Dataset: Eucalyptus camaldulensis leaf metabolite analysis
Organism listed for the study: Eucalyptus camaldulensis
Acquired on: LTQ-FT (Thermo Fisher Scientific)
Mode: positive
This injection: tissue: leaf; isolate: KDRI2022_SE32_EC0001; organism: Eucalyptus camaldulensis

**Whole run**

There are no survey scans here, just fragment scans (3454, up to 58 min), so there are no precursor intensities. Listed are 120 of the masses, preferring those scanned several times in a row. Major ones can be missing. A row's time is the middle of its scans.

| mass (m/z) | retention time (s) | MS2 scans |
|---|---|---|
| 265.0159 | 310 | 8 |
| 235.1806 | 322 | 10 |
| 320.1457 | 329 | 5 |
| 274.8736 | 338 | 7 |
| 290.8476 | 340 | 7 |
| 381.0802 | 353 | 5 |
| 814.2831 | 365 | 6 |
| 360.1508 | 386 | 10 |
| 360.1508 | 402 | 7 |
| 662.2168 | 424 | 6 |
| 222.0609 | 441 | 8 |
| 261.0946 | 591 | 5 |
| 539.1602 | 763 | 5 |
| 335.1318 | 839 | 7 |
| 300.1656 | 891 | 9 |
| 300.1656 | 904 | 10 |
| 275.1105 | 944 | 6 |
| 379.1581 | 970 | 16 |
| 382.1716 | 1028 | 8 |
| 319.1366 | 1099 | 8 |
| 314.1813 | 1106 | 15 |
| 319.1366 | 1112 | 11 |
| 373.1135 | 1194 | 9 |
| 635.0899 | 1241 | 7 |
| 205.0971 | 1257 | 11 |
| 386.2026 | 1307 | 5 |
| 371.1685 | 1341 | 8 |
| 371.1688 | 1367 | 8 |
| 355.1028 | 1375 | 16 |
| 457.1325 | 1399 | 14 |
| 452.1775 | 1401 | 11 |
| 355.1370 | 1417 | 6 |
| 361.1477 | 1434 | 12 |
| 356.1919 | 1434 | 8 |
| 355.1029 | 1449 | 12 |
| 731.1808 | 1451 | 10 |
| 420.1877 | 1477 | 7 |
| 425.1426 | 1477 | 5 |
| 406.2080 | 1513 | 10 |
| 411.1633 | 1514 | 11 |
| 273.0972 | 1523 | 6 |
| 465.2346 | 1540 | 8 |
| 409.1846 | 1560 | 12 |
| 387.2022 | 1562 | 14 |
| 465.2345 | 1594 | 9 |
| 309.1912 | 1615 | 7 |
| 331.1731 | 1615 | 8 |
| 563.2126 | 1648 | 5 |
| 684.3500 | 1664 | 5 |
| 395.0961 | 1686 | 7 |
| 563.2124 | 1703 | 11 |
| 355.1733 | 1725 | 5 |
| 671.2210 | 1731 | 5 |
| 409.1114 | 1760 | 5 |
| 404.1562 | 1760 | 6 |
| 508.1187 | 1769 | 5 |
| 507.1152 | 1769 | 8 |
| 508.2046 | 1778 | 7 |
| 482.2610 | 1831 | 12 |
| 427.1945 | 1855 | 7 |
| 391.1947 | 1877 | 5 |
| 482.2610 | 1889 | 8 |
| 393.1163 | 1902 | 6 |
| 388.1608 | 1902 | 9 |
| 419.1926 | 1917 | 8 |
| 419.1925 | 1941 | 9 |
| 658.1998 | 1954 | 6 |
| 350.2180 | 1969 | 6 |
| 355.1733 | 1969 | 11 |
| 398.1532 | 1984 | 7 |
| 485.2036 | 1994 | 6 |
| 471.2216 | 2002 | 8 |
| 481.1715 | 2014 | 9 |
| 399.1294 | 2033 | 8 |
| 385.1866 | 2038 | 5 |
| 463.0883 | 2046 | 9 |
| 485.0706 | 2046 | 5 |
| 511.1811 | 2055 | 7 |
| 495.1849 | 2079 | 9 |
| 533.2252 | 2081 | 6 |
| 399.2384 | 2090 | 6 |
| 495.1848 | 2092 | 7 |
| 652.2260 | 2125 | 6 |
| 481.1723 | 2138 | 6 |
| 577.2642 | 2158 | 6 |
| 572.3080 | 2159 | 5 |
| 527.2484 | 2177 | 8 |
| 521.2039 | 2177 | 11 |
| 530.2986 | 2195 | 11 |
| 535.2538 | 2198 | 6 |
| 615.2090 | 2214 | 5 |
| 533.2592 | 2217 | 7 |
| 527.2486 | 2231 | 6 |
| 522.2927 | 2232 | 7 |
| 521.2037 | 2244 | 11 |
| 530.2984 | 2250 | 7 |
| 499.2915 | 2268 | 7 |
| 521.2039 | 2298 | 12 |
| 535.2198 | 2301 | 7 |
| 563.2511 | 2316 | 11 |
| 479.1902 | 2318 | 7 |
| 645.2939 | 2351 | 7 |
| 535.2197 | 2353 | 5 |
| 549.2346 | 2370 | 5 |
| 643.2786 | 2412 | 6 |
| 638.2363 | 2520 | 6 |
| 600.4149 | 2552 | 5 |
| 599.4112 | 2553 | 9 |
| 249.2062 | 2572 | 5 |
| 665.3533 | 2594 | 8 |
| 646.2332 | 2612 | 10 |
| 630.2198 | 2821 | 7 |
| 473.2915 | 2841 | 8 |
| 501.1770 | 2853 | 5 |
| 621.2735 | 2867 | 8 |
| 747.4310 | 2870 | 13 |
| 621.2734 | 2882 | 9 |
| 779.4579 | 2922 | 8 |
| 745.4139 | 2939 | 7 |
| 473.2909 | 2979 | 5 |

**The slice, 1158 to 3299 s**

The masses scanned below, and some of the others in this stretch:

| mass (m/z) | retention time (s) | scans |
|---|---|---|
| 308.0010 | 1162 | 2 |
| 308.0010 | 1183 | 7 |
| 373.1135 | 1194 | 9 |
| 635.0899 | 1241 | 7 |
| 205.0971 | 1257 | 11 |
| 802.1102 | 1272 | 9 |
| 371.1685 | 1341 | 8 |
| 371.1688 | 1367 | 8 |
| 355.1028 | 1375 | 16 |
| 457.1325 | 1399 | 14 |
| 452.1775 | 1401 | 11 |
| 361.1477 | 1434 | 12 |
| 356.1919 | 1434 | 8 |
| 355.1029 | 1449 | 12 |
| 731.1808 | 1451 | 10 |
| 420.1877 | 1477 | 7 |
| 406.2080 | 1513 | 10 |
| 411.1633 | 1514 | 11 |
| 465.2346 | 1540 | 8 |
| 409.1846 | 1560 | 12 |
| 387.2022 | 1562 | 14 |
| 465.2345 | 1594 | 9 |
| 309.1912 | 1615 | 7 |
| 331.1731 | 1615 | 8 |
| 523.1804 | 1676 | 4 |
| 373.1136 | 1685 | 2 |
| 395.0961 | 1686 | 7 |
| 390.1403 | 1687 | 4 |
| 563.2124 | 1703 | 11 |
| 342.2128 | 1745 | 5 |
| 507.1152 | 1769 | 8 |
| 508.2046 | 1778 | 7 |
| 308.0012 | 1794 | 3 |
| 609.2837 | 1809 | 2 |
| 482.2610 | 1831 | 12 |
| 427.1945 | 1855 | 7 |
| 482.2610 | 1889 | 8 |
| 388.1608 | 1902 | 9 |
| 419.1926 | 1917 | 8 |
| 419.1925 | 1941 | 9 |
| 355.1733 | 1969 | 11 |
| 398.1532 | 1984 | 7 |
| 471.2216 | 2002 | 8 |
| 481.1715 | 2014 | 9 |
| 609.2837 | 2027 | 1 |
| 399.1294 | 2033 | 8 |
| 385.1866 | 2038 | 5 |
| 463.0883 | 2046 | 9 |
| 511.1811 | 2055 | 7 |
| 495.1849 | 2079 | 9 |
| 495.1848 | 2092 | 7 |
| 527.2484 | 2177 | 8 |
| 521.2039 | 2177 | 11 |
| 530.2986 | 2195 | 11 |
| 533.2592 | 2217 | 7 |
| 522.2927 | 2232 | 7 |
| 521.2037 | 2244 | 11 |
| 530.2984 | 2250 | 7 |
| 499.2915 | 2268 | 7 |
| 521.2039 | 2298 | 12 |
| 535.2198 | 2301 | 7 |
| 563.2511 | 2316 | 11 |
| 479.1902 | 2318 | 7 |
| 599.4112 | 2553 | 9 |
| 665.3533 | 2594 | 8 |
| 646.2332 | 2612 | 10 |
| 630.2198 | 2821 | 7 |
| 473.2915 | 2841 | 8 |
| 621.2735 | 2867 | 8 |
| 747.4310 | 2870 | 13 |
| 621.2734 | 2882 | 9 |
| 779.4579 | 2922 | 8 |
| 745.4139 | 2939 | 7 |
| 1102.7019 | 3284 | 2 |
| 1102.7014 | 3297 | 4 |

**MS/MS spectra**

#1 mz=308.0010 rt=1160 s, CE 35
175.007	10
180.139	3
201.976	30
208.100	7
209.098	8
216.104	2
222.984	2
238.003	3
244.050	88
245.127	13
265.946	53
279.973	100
Reads as inorganic or metal-containing ion. A better scan would help confirm this.

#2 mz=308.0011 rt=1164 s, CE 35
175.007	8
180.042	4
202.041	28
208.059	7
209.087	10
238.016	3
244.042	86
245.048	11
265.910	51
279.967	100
Reads as inorganic or metal-containing ion.

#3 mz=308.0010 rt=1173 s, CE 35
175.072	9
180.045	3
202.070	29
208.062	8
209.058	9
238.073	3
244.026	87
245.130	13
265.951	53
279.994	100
Reads as inorganic or metal-containing ion. A better scan would help confirm this.

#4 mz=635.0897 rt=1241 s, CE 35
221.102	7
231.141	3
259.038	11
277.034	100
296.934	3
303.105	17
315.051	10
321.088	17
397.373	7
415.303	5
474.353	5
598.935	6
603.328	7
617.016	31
Tentatively Corilagin, O=C(OC1OC2COC(=O)c3cc(O)c(O)c(O)c3-c3c(cc(O)c(O)c3O)C(=O)OC(C2O)C1O)c1cc(O)c(O)c(O)c1 or a related isomer (C27H22O18, [M+H]+).
Structure candidates for C27H22O18 [M+H]+, most likely first: 0.34 Corilagin, O=C(OC1OC2COC(=O)c3cc(O)c(O)c(O)c3-c3c(cc(O)c(O)c3O)C(=O)OC(C2O)C1O)c1cc(O)c(O)c(O)c1; 0.05 Strictinin, O=C(OC1OC2COC(=O)c3cc(O)c(O)c(O)c3-c3c(cc(O)c(O)c3O)C(=O)OC2C(O)C1O)c1cc(O)c(O)c(O)c1; 0.61 other

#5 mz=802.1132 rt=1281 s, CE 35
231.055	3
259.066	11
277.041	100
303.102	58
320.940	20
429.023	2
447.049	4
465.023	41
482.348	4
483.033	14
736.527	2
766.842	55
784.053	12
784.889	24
Ion formula probably C34H28NO22+.
Structure candidates for C34H24O22 [M+NH4]+, most likely first: 0.32 Pedunculagin, O=C1OCC2OC(O)C3OC(=O)c4cc(O)c(O)c(O)c4-c4c(cc(O)c(O)c4O)C(=O)OC3C2OC(=O)c2cc(O)c(O)c(O)c2-c2c1cc(O)c(O)c2O; 0.68 other

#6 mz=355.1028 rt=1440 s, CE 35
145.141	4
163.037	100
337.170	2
Ion formula probably C16H19O9+. Some main peaks are unassigned, so the spectrum may be mixed.

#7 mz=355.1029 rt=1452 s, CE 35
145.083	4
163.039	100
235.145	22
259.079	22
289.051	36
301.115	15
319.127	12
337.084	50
Assigned ions: 259.079 C11H15O7+, 163.039 C9H7O3+. Ion formula probably C16H19O9+. Some main peaks are unassigned, so the spectrum may be mixed.

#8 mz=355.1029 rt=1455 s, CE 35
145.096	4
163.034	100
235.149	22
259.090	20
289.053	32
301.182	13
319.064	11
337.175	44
Ion formula probably C16H19O9+. Some main peaks are unassigned, so the spectrum may be mixed.

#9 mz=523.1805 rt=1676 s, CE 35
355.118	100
Ion formula probably C25H31O12+.

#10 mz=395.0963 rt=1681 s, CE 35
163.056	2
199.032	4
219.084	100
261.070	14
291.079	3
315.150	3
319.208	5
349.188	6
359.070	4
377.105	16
Ion formula probably C16H20NaO10+. A better scan would help confirm this.

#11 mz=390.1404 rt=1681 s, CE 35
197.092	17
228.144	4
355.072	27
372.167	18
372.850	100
Ion formula probably C16H24NO10+. This ion alone may not settle the call. Some main peaks are unassigned, so the spectrum may be mixed.

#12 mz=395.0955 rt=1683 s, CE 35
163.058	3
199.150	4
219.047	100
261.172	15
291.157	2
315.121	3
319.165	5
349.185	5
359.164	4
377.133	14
Ion formula probably C16H20NaO10+. A better scan would help confirm this.
Structure candidates for C16H20O10 [M+Na]+, most likely first: 0.20 O=C(OCC(O)COC1OC(C(=O)O)C(O)C(O)C1O)c1ccccc1; 0.80 other

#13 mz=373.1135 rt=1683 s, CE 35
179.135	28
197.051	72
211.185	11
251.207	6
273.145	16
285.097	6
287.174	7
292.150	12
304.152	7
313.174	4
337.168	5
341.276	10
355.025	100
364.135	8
Ion formula probably C16H21O10+. This ion alone may not settle the call. Some main peaks are unassigned, so the spectrum may be mixed.

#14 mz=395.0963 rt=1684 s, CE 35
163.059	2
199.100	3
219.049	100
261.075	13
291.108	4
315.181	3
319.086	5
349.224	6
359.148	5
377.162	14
Ion formula probably C16H20NaO10+. A better scan would help confirm this.
Structure candidates for C16H20O10 [M+Na]+, most likely first: 0.20 O=C(OCC(O)COC1OC(C(=O)O)C(O)C(O)C1O)c1ccccc1; 0.80 other

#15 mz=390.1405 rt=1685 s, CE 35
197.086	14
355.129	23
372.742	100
Ion formula probably C16H24NO10+. This ion alone may not settle the call. Some main peaks are unassigned, so the spectrum may be mixed.

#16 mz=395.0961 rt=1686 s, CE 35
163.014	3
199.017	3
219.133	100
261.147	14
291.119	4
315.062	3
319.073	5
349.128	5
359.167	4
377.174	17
Ion formula probably C16H20NaO10+. A better scan would help confirm this. Some main peaks are unassigned, so the spectrum may be mixed.

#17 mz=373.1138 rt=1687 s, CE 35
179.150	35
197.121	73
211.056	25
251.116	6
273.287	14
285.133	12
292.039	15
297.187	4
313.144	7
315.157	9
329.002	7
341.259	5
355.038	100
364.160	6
Ion formula probably C16H21O10+. This ion alone may not settle the call. Some main peaks are unassigned, so the spectrum may be mixed.

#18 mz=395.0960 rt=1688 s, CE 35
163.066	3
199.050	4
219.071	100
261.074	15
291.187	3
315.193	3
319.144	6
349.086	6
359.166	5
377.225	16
Ion formula probably C16H20NaO10+. A better scan would help confirm this.

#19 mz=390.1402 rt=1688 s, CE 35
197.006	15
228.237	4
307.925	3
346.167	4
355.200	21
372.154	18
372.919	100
Ion formula probably C16H24NO10+. This ion alone may not settle the call. Some main peaks are unassigned, so the spectrum may be mixed.

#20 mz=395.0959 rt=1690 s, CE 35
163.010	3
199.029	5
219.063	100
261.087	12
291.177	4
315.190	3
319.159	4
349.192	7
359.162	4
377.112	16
Ion formula probably C16H20NaO10+. A better scan would help confirm this.
Structure candidates for C16H20O10 [M+Na]+, most likely first: 0.20 O=C(OCC(O)COC1OC(C(=O)O)C(O)C(O)C1O)c1ccccc1; 0.80 other

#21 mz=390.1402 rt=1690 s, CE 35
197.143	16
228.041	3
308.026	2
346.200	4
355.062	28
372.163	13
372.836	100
Ion formula probably C16H24NO10+. This ion alone may not settle the call. Some main peaks are unassigned, so the spectrum may be mixed.

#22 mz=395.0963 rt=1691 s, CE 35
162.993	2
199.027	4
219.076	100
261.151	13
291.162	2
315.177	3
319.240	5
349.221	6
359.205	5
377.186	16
Ion formula probably C16H20NaO10+. A better scan would help confirm this.
Structure candidates for C16H20O10 [M+Na]+, most likely first: 0.20 O=C(OCC(O)COC1OC(C(=O)O)C(O)C(O)C1O)c1ccccc1; 0.80 other

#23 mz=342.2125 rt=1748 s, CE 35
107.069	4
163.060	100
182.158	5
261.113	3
Ion formula probably C14H32NO8+.

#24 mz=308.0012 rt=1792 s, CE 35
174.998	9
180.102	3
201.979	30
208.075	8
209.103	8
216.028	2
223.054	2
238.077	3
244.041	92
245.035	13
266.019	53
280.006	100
Reads as inorganic or metal-containing ion. A better scan would help confirm this.

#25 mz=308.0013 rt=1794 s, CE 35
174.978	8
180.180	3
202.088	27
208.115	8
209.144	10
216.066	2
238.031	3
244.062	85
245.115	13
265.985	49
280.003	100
Reads as inorganic or metal-containing ion. A better scan would help confirm this.

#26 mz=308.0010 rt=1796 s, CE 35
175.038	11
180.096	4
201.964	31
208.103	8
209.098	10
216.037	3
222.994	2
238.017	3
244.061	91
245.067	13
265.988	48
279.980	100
Reads as inorganic or metal-containing ion.

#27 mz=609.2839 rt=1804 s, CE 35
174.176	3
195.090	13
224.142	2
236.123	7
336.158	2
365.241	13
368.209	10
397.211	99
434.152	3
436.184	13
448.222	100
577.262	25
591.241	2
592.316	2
Tentatively Reserpine, COC(=O)C1C2CC3c4[nH]c5cc(OC)ccc5c4CCN3CC2CC(OC(=O)c2cc(OC)c(OC)c(OC)c2)C1OC or a related isomer (C33H40N2O9, [M+H]+).
Structure candidates for C33H40N2O9 [M+H]+, most likely first: 0.43 Reserpine, COC(=O)C1C2CC3c4[nH]c5cc(OC)ccc5c4CCN3CC2CC(OC(=O)c2cc(OC)c(OC)c(OC)c2)C1OC; 0.10 Methoserpidine, COC(=O)C1C2CC3c4[nH]c5ccc(OC)cc5c4CCN3CC2CC(OC(=O)c2cc(OC)c(OC)c(OC)c2)C1OC; 0.47 other

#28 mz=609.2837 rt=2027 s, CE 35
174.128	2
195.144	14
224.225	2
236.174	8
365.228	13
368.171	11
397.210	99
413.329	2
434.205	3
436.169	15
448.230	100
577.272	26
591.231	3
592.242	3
Assigned product ions: 397.210 C23H29N2O4+, 368.171 C18H26NO7+. Tentatively Reserpine, COC(=O)C1C2CC3c4[nH]c5cc(OC)ccc5c4CCN3CC2CC(OC(=O)c2cc(OC)c(OC)c(OC)c2)C1OC (C33H40N2O9, [M+H]+).
Structure candidates for C33H40N2O9 [M+H]+, most likely first: 0.57 Reserpine, COC(=O)C1C2CC3c4[nH]c5cc(OC)ccc5c4CCN3CC2CC(OC(=O)c2cc(OC)c(OC)c(OC)c2)C1OC; 0.43 other

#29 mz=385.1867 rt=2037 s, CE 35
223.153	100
Ion formula probably C20H25N4O4+.

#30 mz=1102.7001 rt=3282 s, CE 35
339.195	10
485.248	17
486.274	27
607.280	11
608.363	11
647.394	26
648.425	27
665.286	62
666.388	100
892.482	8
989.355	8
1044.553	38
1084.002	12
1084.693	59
Tentatively Aureobasidin A, CCC(C)C1NC(=O)C2CCCN2C(=O)C(Cc2ccccc2)N(C)C(=O)C(Cc2ccccc2)NC(=O)C(C(C)C)N(C)C(=O)C(C(C)CC)OC(=O)C(C(C)(C)O)N(C)C(=O)C(CC(C)C)NC(=O)C(C(C)C)N(C)C1=O or a related isomer (C60H92N8O11, [M+H]+). What was isolated is the M+1 isotope of that ion.

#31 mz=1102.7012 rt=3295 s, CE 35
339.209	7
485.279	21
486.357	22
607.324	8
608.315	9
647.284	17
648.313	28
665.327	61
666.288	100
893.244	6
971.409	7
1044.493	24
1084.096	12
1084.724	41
Tentatively Aureobasidin A, CCC(C)C1NC(=O)C2CCCN2C(=O)C(Cc2ccccc2)N(C)C(=O)C(Cc2ccccc2)NC(=O)C(C(C)C)N(C)C(=O)C(C(C)CC)OC(=O)C(C(C)(C)O)N(C)C(=O)C(CC(C)C)NC(=O)C(C(C)C)N(C)C1=O or a related isomer (C60H92N8O11, [M+H]+). What was isolated is the M+1 isotope of that ion.

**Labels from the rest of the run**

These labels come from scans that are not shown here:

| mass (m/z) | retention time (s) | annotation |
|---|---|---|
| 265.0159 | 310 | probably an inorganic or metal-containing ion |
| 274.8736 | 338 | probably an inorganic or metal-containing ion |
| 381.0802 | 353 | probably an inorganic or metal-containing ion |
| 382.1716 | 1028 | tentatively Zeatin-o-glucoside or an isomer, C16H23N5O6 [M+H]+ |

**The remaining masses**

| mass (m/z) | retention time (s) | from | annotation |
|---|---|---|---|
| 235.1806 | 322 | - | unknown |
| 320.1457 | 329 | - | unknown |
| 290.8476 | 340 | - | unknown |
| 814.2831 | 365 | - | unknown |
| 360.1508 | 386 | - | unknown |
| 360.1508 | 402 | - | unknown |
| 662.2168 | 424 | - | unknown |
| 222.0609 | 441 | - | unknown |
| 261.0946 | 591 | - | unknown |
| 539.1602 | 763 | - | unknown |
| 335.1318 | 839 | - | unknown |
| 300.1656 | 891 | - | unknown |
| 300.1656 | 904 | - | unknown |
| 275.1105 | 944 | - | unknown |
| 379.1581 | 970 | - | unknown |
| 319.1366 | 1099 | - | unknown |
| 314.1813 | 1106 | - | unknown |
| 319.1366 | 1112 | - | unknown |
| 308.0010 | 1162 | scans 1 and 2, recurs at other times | probably an inorganic or metal-containing ion (perhaps background, or a peak's tail) |
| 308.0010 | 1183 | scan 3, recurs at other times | probably an inorganic or metal-containing ion (perhaps background, or a peak's tail) |
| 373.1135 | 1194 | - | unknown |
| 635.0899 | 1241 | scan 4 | tentatively Corilagin or an isomer, C27H22O18 [M+H]+ |
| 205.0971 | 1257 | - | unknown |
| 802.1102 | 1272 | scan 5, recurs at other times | tentatively C34H28NO22+ (perhaps background, or a peak's tail) |
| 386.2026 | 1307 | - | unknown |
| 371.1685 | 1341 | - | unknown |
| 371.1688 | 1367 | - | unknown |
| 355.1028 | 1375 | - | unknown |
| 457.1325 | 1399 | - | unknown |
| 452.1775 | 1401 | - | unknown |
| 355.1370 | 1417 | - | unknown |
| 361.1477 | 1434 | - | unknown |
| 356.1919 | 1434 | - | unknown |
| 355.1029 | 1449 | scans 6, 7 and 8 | tentatively C16H19O9+ (the spectrum may be mixed) |
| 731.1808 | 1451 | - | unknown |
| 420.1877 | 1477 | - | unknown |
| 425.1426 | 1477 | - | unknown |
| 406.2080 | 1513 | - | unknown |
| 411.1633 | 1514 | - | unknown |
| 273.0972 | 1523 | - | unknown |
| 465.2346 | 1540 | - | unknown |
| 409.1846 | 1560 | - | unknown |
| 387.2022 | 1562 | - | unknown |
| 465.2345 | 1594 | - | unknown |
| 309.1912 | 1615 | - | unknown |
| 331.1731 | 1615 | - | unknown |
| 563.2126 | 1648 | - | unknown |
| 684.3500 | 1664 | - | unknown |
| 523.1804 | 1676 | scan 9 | tentatively C25H31O12+ |
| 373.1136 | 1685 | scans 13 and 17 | tentatively C16H21O10+ (the spectrum may be mixed) |
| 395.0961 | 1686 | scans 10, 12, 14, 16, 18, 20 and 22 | tentatively C16H20NaO10+ |
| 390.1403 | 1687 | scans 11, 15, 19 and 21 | tentatively C16H24NO10+ (the spectrum may be mixed) |
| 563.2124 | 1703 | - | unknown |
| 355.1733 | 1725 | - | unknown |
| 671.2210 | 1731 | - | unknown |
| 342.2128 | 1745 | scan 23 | tentatively C14H32NO8+ |
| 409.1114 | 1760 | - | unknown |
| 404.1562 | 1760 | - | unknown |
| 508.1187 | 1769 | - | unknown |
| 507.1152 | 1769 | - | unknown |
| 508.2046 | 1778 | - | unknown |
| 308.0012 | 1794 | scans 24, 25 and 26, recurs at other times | probably an inorganic or metal-containing ion (perhaps background, or a peak's tail) |
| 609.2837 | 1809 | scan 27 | tentatively Reserpine or an isomer, C33H40N2O9 [M+H]+, often an added standard |
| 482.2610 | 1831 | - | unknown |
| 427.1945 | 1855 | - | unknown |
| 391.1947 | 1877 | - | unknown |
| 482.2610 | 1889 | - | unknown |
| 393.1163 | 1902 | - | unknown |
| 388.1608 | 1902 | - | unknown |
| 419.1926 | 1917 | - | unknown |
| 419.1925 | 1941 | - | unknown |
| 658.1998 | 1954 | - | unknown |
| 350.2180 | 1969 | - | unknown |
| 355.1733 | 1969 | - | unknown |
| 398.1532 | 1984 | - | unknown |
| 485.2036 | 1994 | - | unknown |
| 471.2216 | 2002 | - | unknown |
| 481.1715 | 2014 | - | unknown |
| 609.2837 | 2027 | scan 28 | tentatively Reserpine, C33H40N2O9 [M+H]+, often an added standard |
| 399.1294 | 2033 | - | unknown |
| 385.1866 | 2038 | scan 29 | tentatively C20H25N4O4+ |
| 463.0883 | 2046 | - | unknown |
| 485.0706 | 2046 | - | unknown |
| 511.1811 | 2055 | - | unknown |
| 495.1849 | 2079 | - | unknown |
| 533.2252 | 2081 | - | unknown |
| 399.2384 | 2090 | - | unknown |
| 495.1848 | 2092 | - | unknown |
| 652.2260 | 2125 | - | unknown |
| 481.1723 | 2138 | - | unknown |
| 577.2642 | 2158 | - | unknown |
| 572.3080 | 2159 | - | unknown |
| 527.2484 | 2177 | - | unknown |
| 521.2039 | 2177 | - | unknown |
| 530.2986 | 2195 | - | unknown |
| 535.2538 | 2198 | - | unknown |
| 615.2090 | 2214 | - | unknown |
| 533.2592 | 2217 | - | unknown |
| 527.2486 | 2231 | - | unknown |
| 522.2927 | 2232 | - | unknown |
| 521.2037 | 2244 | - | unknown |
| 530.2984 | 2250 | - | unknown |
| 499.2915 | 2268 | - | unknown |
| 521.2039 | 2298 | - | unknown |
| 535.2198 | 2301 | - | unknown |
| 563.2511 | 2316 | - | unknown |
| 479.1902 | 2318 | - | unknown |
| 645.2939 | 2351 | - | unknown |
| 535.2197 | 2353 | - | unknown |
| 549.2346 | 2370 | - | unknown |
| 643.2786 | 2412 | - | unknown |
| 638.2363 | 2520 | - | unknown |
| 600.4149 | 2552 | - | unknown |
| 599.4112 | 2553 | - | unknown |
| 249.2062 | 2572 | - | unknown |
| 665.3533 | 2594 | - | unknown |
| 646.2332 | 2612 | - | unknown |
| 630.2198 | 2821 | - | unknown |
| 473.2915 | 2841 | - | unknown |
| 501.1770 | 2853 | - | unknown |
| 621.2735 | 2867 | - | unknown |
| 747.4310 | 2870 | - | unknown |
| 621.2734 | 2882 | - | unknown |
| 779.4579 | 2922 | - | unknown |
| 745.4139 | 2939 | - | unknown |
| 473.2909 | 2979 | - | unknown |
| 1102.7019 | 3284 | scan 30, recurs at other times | perhaps an isotope peak of C60H93N8O11+ (perhaps background, or a peak's tail) |
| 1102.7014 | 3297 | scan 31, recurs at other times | perhaps an isotope peak of C60H93N8O11+ (perhaps background, or a peak's tail) |